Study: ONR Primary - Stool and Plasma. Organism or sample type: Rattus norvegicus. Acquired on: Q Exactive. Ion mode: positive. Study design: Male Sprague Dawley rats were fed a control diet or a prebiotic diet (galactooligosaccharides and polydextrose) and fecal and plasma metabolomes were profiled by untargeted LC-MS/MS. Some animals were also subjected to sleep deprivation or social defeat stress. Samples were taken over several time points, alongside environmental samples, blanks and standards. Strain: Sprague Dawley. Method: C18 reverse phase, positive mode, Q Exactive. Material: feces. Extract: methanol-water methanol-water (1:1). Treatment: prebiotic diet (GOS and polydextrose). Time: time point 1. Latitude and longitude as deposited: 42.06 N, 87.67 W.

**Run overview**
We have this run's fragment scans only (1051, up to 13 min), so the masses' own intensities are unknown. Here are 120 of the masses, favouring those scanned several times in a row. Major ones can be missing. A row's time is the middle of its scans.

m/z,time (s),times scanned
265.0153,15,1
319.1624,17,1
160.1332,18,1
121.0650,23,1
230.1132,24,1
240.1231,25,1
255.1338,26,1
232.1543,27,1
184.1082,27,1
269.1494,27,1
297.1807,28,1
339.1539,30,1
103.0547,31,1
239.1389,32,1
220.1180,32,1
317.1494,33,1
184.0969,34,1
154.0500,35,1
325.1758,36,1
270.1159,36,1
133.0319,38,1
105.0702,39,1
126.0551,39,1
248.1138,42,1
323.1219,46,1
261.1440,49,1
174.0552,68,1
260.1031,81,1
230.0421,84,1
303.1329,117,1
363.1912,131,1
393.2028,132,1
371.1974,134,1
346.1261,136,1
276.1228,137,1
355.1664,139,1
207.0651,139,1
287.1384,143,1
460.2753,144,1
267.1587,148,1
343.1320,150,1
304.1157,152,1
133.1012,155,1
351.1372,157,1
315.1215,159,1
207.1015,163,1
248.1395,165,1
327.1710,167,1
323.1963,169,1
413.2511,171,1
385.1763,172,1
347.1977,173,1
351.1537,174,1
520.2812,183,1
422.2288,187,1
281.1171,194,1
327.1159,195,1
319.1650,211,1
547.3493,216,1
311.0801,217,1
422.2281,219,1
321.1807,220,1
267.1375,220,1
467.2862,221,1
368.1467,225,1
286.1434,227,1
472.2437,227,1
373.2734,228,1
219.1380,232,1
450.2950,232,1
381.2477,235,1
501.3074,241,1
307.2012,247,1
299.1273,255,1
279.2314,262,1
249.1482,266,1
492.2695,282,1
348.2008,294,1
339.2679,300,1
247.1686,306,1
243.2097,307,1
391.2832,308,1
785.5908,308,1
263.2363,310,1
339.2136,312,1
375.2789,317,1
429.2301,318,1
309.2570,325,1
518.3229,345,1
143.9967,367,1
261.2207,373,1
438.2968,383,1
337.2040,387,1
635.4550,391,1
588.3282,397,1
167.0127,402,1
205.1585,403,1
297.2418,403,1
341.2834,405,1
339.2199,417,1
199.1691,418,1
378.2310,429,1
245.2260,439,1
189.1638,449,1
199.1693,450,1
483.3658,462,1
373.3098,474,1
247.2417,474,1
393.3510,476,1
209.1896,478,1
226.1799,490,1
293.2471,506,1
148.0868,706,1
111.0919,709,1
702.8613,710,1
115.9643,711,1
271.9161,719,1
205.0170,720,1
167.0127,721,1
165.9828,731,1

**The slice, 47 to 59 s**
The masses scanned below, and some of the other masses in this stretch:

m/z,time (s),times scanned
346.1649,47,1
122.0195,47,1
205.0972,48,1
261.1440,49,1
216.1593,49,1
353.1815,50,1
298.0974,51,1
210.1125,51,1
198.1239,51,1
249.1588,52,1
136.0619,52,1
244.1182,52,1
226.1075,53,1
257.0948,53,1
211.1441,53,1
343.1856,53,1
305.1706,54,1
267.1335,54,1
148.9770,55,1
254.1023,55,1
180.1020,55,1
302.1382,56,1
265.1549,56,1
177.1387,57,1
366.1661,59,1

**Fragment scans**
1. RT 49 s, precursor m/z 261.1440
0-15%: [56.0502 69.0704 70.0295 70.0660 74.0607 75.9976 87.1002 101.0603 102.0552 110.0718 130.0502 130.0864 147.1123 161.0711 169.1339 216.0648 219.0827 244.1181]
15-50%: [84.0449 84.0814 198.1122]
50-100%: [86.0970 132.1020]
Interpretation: Level 3: C11H20N2O5 | [M+H]+ | gamma-Glutamylleucine or isomer | CC(C)CC(NC(=O)CCC(N)C(=O)O)C(=O)O. Class: Carboxylic acids and derivatives.
Annotated peaks: 56.0502: C3H6N+; 84.0449: C4H6NO+; 86.0970: C5H12N+; 102.0552: C4H8NO2+; 130.0502: C5H8NO3+; 132.1020: C6H14NO2+; 198.1122: C10H16NO3+ (loss of CH5NO2); 244.1181: C11H18NO5+ (loss of NH3)

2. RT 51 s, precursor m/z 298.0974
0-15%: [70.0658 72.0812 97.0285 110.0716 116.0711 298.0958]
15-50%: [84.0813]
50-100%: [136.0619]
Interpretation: [M+H]+ of C11H15N5O3S: 5'-methylthioadenosine, CSCC1OC(n2cnc3c(N)ncnc32)C(O)C1O. Confidence 0.91. Class: 5'-deoxyribonucleosides.
Ranked candidates for C11H15N5O3S [M+H]+: 5'-methylthioadenosine, CSCC1OC(n2cnc3c(N)ncnc32)C(O)C1O (0.91); other (0.09)
Annotated peaks: 70.0658: C4H8N+; 72.0812: C4H10N+; 84.0813: C5H10N+; 97.0285: C5H5O2+; 110.0716: C5H8N3+; 116.0711: C5H10NO2+; 136.0619: C5H6N5+ protonated adenine; 298.0958: C11H16N5O3S+ (precursor)

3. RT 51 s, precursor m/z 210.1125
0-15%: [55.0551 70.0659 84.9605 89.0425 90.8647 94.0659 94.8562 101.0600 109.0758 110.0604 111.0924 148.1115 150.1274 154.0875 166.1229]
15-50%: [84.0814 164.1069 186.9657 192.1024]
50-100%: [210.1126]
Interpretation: Ion C11H16NO3+, likely [M+H]+ of C11H15NO3; structure open. Confidence 0.89.
Annotated peaks: 55.0551: C4H7+; 70.0659: C4H8N+; 84.0814: C5H10N+; 94.0659: C6H8N+; 101.0600: C5H9O2+; 110.0604: C6H8NO+; 148.1115: C10H14N+ (loss of CH2O3); 154.0875: C8H12NO2+ (loss of C3H4O); 164.1069: C10H14NO+ (loss of CH2O2); 166.1229: C10H16NO+ (loss of CO2); 192.1024: C11H14NO2+ (loss of H2O); 210.1126: C11H16NO3+ (precursor)

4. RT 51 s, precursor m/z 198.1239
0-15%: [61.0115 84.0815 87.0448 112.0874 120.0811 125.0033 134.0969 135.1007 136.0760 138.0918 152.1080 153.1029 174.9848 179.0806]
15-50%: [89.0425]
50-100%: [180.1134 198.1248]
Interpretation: Ion C9H16N3O2+, likely [M+H]+ of C9H15N3O2; structure open. Confidence 0.80.
Ranked candidates for C9H15N3O2 [M+H]+: O=C(O)CCCNCCc1cnc[nH]1 (in silico) (0.19); other (0.81)
Annotated peaks: 84.0815: C5H10N+; 87.0448: C4H7O2+; 112.0874: C5H10N3+ (loss of C4H6O2); 120.0811: C8H10N+ (loss of CH6N2O2); 136.0760: C8H10NO+ (loss of CH6N2O); 138.0918: C8H12NO+ (loss of CH4N2O); 153.1029: C8H13N2O+ (loss of CH3NO); 180.1134: C9H14N3O+ (loss of H2O); 198.1248: C9H16N3O2+ (precursor)

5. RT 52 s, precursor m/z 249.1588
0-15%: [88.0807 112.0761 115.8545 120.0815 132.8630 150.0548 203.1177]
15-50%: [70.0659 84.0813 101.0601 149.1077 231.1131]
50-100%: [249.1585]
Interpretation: Neutral losses: C2H6O to 203.1177. Fragments with one fitting formula: 149.1077 C9H13N2+, 120.0815 C8H10N+, 112.0761 C6H10NO+, 101.0601 C5H9O2+, 84.0813 C5H10N+, 70.0659 C4H8N+. Formula: undetermined. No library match.

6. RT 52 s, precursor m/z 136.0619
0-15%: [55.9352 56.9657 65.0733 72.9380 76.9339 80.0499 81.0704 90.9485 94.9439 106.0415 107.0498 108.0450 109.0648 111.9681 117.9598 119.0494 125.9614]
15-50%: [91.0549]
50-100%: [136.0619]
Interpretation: Best ion formula, uncertain: C5H6N5+. This scan alone may not settle the call.

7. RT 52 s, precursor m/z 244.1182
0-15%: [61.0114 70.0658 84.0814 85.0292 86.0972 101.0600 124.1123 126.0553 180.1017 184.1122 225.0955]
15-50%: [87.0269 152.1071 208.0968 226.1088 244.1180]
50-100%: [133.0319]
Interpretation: Appears at about the same time as scan 1, and together they fit one molecule, C11H20N2O5, as [M+H]+ there and [M+H-NH3]+ here. That would make the ion C11H18NO5+.

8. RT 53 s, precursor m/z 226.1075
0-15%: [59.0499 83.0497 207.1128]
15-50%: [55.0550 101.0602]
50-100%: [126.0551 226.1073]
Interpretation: Composition C11H16NO4+; not identified further. Confidence 1.00.
Annotated peaks: 55.0550: C4H7+; 59.0499: C3H7O+; 83.0497: C5H7O+; 101.0602: C5H9O2+; 126.0551: C6H8NO2+; 226.1073: C11H16NO4+ (precursor)

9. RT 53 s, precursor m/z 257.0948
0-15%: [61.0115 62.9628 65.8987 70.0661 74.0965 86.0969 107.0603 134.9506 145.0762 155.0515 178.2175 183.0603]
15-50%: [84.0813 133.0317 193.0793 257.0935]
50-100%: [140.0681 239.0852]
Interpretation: Neutral losses: H2O to 239.0852, CH2O2 + H2O to 193.0793. Fragments with one fitting formula: 107.0603 C6H7N2+, 86.0969 C5H12N+, 84.0813 C5H10N+, 74.0965 C4H12N+. Formula: undetermined. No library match.

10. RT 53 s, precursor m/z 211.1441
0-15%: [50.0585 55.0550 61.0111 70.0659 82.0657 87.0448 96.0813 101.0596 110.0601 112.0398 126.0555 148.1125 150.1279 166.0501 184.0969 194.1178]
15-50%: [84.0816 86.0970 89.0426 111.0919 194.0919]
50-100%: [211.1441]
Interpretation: Composition C11H19N2O2+; not identified further. Confidence 0.98.
Annotated peaks: 55.0550: C4H7+; 70.0659: C4H8N+; 82.0657: C5H8N+; 84.0816: C5H10N+; 86.0970: C5H12N+; 87.0448: C4H7O2+; 96.0813: C6H10N+; 101.0596: C5H9O2+; 110.0601: C6H8NO+; 111.0919: C6H11N2+; 112.0398: C5H6NO2+ (loss of C6H13N); 126.0555: C6H8NO2+ (loss of C5H11N); 148.1125: C10H14N+ (loss of CH5NO2); 150.1279: C10H16N+ (loss of CH3NO2); 194.1178: C11H16NO2+ (loss of NH3); 211.1441: C11H19N2O2+ (precursor)

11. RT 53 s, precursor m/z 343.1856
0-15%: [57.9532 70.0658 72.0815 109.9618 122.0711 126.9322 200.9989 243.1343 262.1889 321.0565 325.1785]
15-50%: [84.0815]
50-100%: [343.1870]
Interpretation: Best ion formula, uncertain: C17H23N6O2+. This scan alone may not settle the call. Confidence 0.65.
Ranked candidates for C17H22N6O2 [M+H]+: NC(N)=NCCCC1NC(=O)C(Cc2c[nH]c3ccccc23)NC1=O (0.30); other (0.70)
Annotated peaks: 70.0658: C4H8N+; 72.0815: C4H10N+; 84.0815: C5H10N+; 122.0711: C6H8N3+; 325.1785: C17H21N6O+ (loss of H2O); 343.1870: C17H23N6O2+ (precursor)

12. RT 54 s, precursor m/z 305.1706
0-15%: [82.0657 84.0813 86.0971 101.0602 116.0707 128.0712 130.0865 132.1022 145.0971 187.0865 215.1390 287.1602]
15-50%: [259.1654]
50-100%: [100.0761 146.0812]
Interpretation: Ion C13H25N2O6+, likely [M+H]+ of C13H24N2O6; structure open. Confidence 0.99. Class: Carboxylic acids and derivatives.
Ranked candidates for C13H24N2O6 [M+H]+: CCC(C)C(NC(=O)C(NC(C)C(=O)O)C(C)O)C(=O)O (in silico) (0.05); CCC(C)C(NC(=O)C(C)NC(C(=O)O)C(C)O)C(=O)O (in silico) (0.05); other (0.90)
Annotated peaks: 82.0657: C5H8N+; 84.0813: C5H10N+; 86.0971: C5H12N+; 100.0761: C5H10NO+; 101.0602: C5H9O2+; 116.0707: C5H10NO2+; 128.0712: C6H10NO2+; 130.0865: C6H12NO2+; 132.1022: C6H14NO2+; 145.0971: C6H13N2O2+; 146.0812: C6H12NO3+; 187.0865: C11H11N2O+; 215.1390: C10H19N2O3+ (loss of C3H6O3); 259.1654: C12H23N2O4+ (loss of CH2O2); 287.1602: C13H23N2O5+ (loss of H2O)

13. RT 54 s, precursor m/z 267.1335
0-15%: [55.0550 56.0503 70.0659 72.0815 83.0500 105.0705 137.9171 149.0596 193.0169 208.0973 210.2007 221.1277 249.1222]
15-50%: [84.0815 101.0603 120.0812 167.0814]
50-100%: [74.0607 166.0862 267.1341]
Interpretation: Tentative: H-Thr-Phe-OH (C13H18N2O4, [M+H]+), CC(O)C(N)C(=O)NC(Cc1ccccc1)C(=O)O, or a close isomer. Class: Carboxylic acids and derivatives.
Annotated peaks: 56.0503: C3H6N+; 70.0659: C4H8N+; 72.0815: C4H10N+; 74.0607: C3H8NO+; 84.0815: C5H10N+; 120.0812: C8H10N+; 149.0596: C9H9O2+; 166.0862: C9H12NO2+; 267.1341: C13H19N2O4+ (precursor)

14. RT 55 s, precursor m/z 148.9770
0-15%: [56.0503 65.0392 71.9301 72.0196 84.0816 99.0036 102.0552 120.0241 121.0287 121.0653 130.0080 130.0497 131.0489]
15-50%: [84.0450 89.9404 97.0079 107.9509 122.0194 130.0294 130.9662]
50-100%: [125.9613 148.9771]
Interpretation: Likely iron adduct ion: FeC2H7NO3+. Confidence 0.97.

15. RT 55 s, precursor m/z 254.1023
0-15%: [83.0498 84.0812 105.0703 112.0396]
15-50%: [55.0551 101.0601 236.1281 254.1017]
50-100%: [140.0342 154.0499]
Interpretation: Ion C12H16NO5+, likely [M+H]+ of C12H15NO5; structure open. Confidence 0.81.
Annotated peaks: 55.0551: C4H7+; 83.0498: C5H7O+; 84.0812: C5H10N+; 101.0601: C5H9O2+; 105.0703: C8H9+; 112.0396: C5H6NO2+; 140.0342: C6H6NO3+; 154.0499: C7H8NO3+; 254.1017: C12H16NO5+ (precursor)

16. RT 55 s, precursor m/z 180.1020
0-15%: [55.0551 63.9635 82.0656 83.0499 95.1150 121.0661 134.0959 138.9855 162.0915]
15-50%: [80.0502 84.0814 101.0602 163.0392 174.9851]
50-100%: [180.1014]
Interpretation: Composition C10H14NO2+; not identified further. Confidence 0.94.
Ranked candidates for C10H14NO2 [M]+: carboxybutylpyridinium, O=C(O)CCCC[n+]1ccccc1 (0.50); other (0.50)
Annotated peaks: 55.0551: C4H7+; 80.0502: C5H6N+; 82.0656: C5H8N+ (loss of C5H6O2); 83.0499: C5H7O+ (loss of C5H7NO); 84.0814: C5H10N+ (loss of C5H4O2); 101.0602: C5H9O2+ (loss of C5H5N); 134.0959: C9H12N+ (loss of CH2O2); 162.0915: C10H12NO+ (loss of H2O); 180.1014: C10H14NO2+ (precursor)

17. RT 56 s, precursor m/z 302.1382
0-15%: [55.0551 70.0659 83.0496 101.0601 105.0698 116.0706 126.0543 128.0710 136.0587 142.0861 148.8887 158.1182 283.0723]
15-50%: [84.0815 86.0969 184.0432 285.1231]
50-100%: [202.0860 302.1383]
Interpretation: Best ion formula, uncertain: C17H20NO4+. The call may need more than this one scan. Confidence 0.77.
Ranked candidates for C17H19NO4 [M+H]+: CC(=O)C(=Cc1ccc2c(c1)OCO2)C(=O)N1CCCCC1 (in silico) (0.11); other (0.89)
Annotated peaks: 55.0551: C4H7+; 70.0659: C4H8N+; 83.0496: C5H7O+; 84.0815: C5H10N+; 86.0969: C5H12N+; 101.0601: C5H9O2+; 105.0698: C8H9+; 116.0706: C5H10NO2+; 126.0543: C6H8NO2+; 128.0710: C6H10NO2+; 142.0861: C7H12NO2+; 202.0860: C12H12NO2+; 302.1383: C17H20NO4+ (precursor)

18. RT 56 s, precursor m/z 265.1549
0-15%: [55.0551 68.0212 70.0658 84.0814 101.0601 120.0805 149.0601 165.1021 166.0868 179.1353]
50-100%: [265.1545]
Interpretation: Composition C14H21N2O3+; not identified further. Confidence 0.99.
Annotated peaks: 55.0551: C4H7+; 70.0658: C4H8N+; 84.0814: C5H10N+; 101.0601: C5H9O2+; 120.0805: C8H10N+; 149.0601: C9H9O2+; 165.1021: C9H13N2O+; 166.0868: C9H12NO2+ (loss of C5H9NO); 265.1545: C14H21N2O3+ (precursor)

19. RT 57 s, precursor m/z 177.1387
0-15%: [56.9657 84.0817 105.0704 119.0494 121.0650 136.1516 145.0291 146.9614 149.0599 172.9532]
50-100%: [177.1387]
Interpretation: Best ion formula, uncertain: C11H17N2+. This ion alone may not settle the call.

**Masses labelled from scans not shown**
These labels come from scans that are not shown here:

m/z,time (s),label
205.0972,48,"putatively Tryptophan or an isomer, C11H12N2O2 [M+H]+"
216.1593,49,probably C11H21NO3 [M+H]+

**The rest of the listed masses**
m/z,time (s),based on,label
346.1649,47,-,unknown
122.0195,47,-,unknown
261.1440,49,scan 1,"tentatively gamma-Glutamylleucine or an isomer, C11H20N2O5 [M+H]+"
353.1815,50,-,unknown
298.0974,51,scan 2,"5'-methylthioadenosine, C11H15N5O3S [M+H]+"
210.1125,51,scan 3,probably C11H15NO3 [M+H]+
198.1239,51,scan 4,probably C9H15N3O2 [M+H]+
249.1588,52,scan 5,unknown
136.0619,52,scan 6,tentatively C5H6N5+
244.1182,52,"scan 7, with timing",probably [M+H-NH3]+ of the molecule that gives 261.1440 (tentatively gamma-Glutamylleucine or an isomer)
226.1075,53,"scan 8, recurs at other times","C11H16NO4+ (perhaps background, or a peak's tail)"
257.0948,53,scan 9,unknown
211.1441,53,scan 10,C11H19N2O2+
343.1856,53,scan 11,tentatively C17H23N6O2+
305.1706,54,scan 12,probably C13H24N2O6 [M+H]+
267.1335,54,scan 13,"tentatively H-Thr-Phe-OH or an isomer, C13H18N2O4 [M+H]+"
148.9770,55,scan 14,probably an iron adduct ion
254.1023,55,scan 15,probably C12H15NO5 [M+H]+
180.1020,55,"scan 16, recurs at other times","C10H14NO2+ (perhaps background, or a peak's tail)"
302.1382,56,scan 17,tentatively C17H20NO4+
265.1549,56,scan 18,C14H21N2O3+
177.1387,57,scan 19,tentatively C11H17N2+
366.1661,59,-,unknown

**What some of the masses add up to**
- At 49 s, 2 masses probably come from one molecule, tentatively gamma-Glutamylleucine or an isomer (C11H20N2O5): 261.1440 [M+H]+ and 244.1182 [M+H-NH3]+.